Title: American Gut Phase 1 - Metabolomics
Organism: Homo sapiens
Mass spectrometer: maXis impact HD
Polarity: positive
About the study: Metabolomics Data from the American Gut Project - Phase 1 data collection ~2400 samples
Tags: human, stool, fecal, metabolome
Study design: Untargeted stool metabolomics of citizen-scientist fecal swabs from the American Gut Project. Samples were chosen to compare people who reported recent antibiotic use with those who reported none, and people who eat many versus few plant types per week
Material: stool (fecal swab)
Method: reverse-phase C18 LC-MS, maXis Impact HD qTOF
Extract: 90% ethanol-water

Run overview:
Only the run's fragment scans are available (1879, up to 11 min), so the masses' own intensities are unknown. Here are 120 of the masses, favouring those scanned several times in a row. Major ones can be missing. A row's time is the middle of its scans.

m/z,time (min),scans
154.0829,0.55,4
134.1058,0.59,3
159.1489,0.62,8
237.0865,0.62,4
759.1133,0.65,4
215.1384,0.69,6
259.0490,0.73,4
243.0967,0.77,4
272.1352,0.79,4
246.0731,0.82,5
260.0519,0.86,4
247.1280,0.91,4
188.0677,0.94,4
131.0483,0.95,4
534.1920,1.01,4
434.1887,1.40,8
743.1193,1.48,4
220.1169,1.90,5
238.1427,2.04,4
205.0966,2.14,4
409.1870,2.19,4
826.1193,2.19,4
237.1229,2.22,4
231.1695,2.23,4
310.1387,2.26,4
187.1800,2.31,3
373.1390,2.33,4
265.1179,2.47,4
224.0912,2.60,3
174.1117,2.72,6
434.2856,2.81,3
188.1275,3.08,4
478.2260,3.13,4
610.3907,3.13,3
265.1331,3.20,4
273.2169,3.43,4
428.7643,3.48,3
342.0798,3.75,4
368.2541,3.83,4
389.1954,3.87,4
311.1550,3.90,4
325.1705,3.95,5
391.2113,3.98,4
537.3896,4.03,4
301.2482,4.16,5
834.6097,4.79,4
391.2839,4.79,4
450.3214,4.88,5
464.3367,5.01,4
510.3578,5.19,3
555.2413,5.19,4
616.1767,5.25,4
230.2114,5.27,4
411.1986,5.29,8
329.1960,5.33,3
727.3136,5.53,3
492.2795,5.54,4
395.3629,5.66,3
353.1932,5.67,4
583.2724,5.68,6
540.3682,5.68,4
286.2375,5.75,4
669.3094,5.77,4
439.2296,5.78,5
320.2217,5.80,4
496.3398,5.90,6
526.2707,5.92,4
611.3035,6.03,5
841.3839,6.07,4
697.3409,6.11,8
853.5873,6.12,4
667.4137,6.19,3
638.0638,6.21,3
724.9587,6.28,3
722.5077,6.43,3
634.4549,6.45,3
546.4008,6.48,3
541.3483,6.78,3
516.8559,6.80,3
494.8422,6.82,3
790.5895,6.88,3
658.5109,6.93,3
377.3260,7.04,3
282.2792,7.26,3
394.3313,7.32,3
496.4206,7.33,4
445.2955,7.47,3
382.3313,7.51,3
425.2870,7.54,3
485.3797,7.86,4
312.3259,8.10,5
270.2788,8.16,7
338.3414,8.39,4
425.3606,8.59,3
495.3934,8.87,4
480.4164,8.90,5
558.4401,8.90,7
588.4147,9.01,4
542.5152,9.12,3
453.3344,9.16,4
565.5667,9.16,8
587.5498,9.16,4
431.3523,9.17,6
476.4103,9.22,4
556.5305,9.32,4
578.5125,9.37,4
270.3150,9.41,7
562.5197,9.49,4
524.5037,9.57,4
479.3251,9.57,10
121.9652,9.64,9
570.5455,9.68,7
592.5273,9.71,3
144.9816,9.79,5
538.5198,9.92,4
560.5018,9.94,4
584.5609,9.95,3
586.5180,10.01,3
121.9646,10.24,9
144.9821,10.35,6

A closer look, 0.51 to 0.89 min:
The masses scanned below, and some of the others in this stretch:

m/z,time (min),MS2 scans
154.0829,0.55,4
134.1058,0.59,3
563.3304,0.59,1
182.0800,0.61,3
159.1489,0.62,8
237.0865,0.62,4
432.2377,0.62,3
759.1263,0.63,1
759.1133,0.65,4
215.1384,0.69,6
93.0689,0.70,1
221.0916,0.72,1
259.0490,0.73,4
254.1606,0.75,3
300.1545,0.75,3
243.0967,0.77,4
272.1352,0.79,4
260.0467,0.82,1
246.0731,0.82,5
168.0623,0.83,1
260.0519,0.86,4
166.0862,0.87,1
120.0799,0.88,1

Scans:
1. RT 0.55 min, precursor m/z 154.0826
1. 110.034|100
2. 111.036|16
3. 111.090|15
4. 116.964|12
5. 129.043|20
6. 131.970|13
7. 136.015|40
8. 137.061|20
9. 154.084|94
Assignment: Tentative composition C6H13NNaO2+. This ion alone may not settle the call.

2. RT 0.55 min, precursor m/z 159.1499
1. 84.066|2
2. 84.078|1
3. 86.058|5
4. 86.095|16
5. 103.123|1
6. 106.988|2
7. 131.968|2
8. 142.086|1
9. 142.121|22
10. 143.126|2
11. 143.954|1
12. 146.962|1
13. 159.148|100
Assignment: The ion is C8H19N2O+. This scan alone may not settle the call.

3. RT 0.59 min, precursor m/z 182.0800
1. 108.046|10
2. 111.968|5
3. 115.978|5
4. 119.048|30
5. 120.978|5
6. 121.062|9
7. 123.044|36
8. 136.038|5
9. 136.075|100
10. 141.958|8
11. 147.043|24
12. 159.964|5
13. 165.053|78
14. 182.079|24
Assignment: Neutral formula C9H11NO3 ([M+H]+); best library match Tyrosine, SMILES c1cc(O)ccc1CC(N)C(=O)O.
Peak assignments: 119.048: C8H7O+ loss of CH5NO2; 123.044: C7H7O2+ loss of C2H5NO; 136.075: C8H10NO+ loss of CH2O2; 147.043: C9H7O2+ loss of H2O + NH3; 165.053: C9H9O3+ loss of NH3; 182.079: C9H12NO3+ (precursor)

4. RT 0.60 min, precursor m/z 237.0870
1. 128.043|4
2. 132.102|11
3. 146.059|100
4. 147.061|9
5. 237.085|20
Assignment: The ion is C11H13N2O4+. This scan alone may not settle the call.
Possible structures for C11H12N2O4 [M+H]+ (probability): 3-(3-hydroxy-2-oxo-2,3-dihydro-1H-indol-3-yl)-alanine, NC(CC1(O)C(=O)Nc2ccccc21)C(=O)O (31%); O=C(O)C(Cc1c[nH]c2ccc(O)cc12)NO (5%); Formylkynurenine, NC(CC(=O)c1ccccc1NC=O)C(=O)O (4%); not listed (60%)
Peak assignments: 146.059: C9H8NO+ loss of C2H5NO3; 237.085: C11H13N2O4+ (precursor)

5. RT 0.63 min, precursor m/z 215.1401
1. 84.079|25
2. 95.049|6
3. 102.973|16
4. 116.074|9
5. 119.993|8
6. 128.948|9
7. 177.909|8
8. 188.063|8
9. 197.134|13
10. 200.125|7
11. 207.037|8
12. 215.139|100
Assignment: Tentative composition C10H19N2O3+. This scan alone may not settle the call.

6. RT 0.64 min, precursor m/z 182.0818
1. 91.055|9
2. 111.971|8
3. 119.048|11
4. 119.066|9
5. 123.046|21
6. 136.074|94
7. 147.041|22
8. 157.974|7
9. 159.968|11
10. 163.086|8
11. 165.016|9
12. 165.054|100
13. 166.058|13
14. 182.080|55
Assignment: [M+H]+, C9H11NO3, NC(Cc1ccc(O)cc1)C(=O)O, Tyrosine [level 2].
Peak assignments: 119.048: C8H7O+ loss of CH5NO2; 165.054: C9H9O3+ loss of NH3; 182.080: C9H12NO3+ (precursor)

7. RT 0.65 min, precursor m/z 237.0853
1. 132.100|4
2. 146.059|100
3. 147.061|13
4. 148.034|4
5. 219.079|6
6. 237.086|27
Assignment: The ion is C11H13N2O4+. This scan alone may not settle the call.
Peak assignments: 146.059: C9H8NO+ loss of C2H5NO3; 237.086: C11H13N2O4+ (precursor)

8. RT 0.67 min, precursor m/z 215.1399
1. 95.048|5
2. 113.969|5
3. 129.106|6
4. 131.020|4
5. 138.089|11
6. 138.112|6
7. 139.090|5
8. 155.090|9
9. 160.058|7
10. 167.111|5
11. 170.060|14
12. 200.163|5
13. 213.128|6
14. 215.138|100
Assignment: Tentative composition C10H19N2O3+. This scan alone may not settle the call.

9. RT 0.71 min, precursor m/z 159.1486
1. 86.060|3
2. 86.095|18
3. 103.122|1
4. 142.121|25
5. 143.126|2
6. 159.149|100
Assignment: Best structure, with high confidence: C3:0 Cadaverine, CCC(=O)NCCCCCN (C8H18N2O, [M+H]+). Class: Carboxylic acids and derivatives.
Possible structures for C8H18N2O [M+H]+ (probability): C3:0 Cadaverine, CCC(=O)NCCCCCN (97%); not listed (3%)
Peak assignments: 86.060: C4H8NO+ (*CNC(=O)CC); 86.095: C5H12N+ (*CCCCCN); 103.122: C5H15N2+ (*NCCCCCN); 142.121: C8H16NO+ loss of NH3; 159.149: C8H19N2O+ (precursor)

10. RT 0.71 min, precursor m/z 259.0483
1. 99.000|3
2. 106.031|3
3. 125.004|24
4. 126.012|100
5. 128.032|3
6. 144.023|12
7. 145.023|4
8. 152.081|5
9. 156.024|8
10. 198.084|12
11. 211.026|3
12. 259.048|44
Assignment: Likely formula C8H10N4O4S ([M+H]+, ion C8H11N4O4S+).
Possible structures for C8H10N4O4S [M+H]+ (probability): CON=C(C(=O)NCC(=O)O)c1csc(N)n1 (in silico) (19%); not listed (81%)
Peak assignments: 125.004: C4H3N3S+•; 126.012: C4H4N3S+ loss of C4H7NO4; 145.023: C4H5N2O4+ loss of C4H6N2S; 152.081: C7H10N3O+ loss of CHNO3S; 259.048: C8H11N4O4S+ (precursor)

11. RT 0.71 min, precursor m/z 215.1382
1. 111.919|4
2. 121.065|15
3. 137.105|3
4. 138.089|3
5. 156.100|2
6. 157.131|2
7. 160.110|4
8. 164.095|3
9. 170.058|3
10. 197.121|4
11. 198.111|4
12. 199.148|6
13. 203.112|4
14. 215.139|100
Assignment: Tentative composition C10H19N2O3+.

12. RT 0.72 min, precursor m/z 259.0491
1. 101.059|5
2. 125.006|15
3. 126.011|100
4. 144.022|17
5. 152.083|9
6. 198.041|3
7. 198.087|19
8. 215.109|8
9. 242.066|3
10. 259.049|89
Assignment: Likely formula C8H10N4O4S ([M+H]+, ion C8H11N4O4S+). This scan alone may not settle the call.
Possible structures for C8H10N4O4S [M+H]+ (probability): CON=C(C(=O)NCC(=O)O)c1csc(N)n1 (in silico) (14%); not listed (86%)
Peak assignments: 101.059: C5H9O2+ loss of C3H2N4O2S; 125.006: C6H5OS+ loss of C2H6N4O3; 126.011: C4H4N3S+ loss of C4H7NO4; 144.022: C4H6N3OS+ loss of C4H5NO3; 259.049: C8H11N4O4S+ (precursor)

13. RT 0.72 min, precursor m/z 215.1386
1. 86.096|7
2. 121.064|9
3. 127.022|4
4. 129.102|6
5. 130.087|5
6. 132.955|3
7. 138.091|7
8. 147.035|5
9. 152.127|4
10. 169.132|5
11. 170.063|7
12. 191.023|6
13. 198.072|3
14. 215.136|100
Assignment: Precursor loses CH2O2 to 169.132, C5H7NO3 to 86.096. Candidate ion formulas, none certain: C10H19N2O3+ 0.76. The first would be C10H18N2O3 as [M+H]+. If C10H19N2O3+: fragments: 169.132 C9H17N2O+, 138.091 C8H12NO+, 129.102 C6H13N2O+, 121.064 C8H9O+, 86.096 C5H12N+. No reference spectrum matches.

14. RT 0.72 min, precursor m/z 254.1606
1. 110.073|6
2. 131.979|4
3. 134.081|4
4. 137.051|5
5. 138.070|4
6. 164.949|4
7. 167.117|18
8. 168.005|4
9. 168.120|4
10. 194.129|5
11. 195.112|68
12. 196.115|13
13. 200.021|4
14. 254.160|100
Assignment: [M+H]+ of C11H19N5O2; a weak lead is Verpacamide A, NC(N)=NCCCC1NC(=O)C2CCCN2C1=O or something close to it. Class: Carboxylic acids and derivatives. This scan alone may not settle the call.
Peak assignments: 167.117: C9H15N2O+ loss of C2H5N3O; 195.112: C10H15N2O2+ loss of CH5N3; 254.160: C11H20N5O2+ (precursor)

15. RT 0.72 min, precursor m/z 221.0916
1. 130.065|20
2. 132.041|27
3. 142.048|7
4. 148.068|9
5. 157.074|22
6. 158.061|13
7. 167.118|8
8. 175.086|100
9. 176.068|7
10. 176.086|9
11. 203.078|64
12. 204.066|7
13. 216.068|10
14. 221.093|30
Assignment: Tentative composition C11H13N2O3+. This ion alone may not settle the call.

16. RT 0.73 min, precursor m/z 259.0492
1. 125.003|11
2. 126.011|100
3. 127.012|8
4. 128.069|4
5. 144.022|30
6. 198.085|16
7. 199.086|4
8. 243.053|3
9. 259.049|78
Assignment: Likely formula C8H10N4O4S ([M+H]+, ion C8H11N4O4S+).
Possible structures for C8H10N4O4S [M+H]+ (probability): CON=C(C(=O)NCC(=O)O)c1csc(N)n1 (in silico) (19%); not listed (81%)
Peak assignments: 125.003: C4H3N3S+•; 126.011: C4H4N3S+ loss of C4H7NO4; 144.022: C4H6N3OS+ loss of C4H5NO3; 259.049: C8H11N4O4S+ (precursor)

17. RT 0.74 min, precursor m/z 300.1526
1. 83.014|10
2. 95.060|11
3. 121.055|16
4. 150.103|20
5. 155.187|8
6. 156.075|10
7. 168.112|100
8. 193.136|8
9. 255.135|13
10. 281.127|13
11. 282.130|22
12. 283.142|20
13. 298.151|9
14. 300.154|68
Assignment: Fragments with one fitting formula: 156.075 C6H10N3O2+, 95.060 C5H7N2+. Formula: undetermined. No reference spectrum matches.

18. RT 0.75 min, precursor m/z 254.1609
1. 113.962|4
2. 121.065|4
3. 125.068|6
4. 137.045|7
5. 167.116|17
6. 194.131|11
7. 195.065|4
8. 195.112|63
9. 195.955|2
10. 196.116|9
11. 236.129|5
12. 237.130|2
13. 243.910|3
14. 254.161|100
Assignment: Likely formula C11H19N5O2 ([M+H]+, ion C11H20N5O2+). Class: Carboxylic acids and derivatives. This scan alone may not settle the call.
Possible structures for C11H19N5O2 [M+H]+ (probability): Verpacamide A, NC(N)=NCCCC1NC(=O)C2CCCN2C1=O (41%); not listed (59%)
Peak assignments: 137.045: C5H5N4O+ loss of C6H15NO; 167.116: C9H15N2O+ loss of C2H5N3O; 195.112: C10H15N2O2+ loss of CH5N3; 254.161: C11H20N5O2+ (precursor)

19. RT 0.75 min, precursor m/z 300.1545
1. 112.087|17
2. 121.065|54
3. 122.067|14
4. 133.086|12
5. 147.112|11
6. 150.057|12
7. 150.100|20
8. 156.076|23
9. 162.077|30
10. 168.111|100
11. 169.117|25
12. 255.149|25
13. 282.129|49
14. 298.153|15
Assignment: Precursor loses C5H8O4 to 168.111. Fragments with one fitting formula: 133.086 C6H13O3+. Formula: undetermined. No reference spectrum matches.

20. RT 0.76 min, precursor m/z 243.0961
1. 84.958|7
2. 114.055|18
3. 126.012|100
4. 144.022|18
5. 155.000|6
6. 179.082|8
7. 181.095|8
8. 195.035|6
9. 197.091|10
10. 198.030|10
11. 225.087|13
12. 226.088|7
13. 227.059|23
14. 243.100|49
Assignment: The ion is C10H15N2O5+. This scan alone may not settle the call. Much of the strong signal is not assigned to this ion.

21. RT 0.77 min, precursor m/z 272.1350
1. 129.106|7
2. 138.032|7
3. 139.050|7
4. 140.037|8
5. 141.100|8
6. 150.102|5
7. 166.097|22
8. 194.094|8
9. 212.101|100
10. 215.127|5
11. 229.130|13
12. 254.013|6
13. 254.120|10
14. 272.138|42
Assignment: Tentative composition C10H18N5O4+.
Peak assignments: 139.050: C6H7N2O2+ loss of C4H11N3O2; 150.102: C8H12N3+ loss of C2H6N2O4; 166.097: C8H12N3O+ loss of C2H6N2O3; 212.101: C9H14N3O3+ loss of CH4N2O

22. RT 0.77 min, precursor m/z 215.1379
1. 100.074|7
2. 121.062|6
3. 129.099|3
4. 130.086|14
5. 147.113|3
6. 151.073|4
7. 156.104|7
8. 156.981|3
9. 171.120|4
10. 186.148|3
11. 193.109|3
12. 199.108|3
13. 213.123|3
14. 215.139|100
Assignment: Tentative composition C10H19N2O3+. This scan alone may not settle the call.

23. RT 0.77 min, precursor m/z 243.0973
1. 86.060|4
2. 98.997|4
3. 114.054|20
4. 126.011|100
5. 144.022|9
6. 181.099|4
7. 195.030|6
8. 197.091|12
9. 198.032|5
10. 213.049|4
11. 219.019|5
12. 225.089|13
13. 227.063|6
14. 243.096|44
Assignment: The ion is C10H15N2O5+. This scan alone may not settle the call.

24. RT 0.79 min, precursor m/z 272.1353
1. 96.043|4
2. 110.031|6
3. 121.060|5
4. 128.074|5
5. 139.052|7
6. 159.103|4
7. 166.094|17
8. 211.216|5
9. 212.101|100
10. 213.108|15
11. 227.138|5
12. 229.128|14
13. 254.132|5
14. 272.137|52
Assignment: Precursor loses HNCO to 229.128. Formula: undetermined. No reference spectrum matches.

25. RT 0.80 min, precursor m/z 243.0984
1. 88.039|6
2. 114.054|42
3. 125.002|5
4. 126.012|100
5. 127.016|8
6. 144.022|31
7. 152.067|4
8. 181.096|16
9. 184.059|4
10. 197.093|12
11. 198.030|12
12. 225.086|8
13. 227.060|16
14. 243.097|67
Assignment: Tentative composition C10H15N2O5+. This scan alone may not settle the call.

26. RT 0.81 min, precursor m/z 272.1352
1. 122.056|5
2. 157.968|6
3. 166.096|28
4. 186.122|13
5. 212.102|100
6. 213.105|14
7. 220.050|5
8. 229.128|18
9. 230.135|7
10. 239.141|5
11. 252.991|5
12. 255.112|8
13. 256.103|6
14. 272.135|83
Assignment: Tentative composition C10H18N5O4+.
Peak assignments: 166.096: C8H12N3O+ loss of C2H6N2O3; 186.122: C8H16N3O2+ loss of C2H2N2O2; 212.102: C9H14N3O3+ loss of CH4N2O; 229.128: C9H17N4O3+ loss of HNCO; 256.103: C9H14N5O4+ loss of CH4; 272.135: C10H18N5O4+ (precursor)

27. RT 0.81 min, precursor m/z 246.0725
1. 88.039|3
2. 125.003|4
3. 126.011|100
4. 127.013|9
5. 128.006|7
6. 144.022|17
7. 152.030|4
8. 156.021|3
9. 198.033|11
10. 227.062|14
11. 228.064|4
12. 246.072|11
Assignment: Probably not a sample metabolite as such: iron adduct ion, FeC10H22OS+.

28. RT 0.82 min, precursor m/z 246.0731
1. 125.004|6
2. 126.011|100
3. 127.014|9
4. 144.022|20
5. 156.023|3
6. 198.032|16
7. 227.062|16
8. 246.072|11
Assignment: Probably not a sample metabolite as such: iron adduct ion, FeC10H22OS+.

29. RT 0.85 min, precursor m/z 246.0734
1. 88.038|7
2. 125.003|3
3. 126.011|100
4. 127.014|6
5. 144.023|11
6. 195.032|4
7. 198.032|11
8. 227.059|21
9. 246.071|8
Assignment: Probably not a sample metabolite as such: iron adduct ion, FeC10H22OS+.

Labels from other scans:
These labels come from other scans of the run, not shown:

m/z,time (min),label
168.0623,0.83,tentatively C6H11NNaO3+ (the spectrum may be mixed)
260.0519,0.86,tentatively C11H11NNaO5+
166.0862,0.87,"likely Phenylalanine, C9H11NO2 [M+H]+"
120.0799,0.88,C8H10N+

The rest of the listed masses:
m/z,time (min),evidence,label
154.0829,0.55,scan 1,tentatively C6H13NNaO2+
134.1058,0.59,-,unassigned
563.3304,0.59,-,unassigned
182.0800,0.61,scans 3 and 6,"putatively Tyrosine, C9H11NO3 [M+H]+"
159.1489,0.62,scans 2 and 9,"C3:0 Cadaverine, C8H18N2O [M+H]+"
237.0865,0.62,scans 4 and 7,probably C11H13N2O4+
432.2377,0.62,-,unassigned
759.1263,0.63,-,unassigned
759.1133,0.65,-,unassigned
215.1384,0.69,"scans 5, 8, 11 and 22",tentatively C10H19N2O3+
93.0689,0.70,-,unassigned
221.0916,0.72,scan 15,tentatively C11H13N2O3+
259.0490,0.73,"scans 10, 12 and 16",probably C8H10N4O4S [M+H]+
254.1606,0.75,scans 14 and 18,"tentatively Verpacamide A or an isomer, C11H19N5O2 [M+H]+"
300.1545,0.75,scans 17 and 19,unassigned
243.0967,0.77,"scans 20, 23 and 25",probably C10H15N2O5+ (the spectrum may be mixed)
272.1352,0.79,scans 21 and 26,tentatively C10H18N5O4+
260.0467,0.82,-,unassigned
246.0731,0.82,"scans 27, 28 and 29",probably an iron adduct ion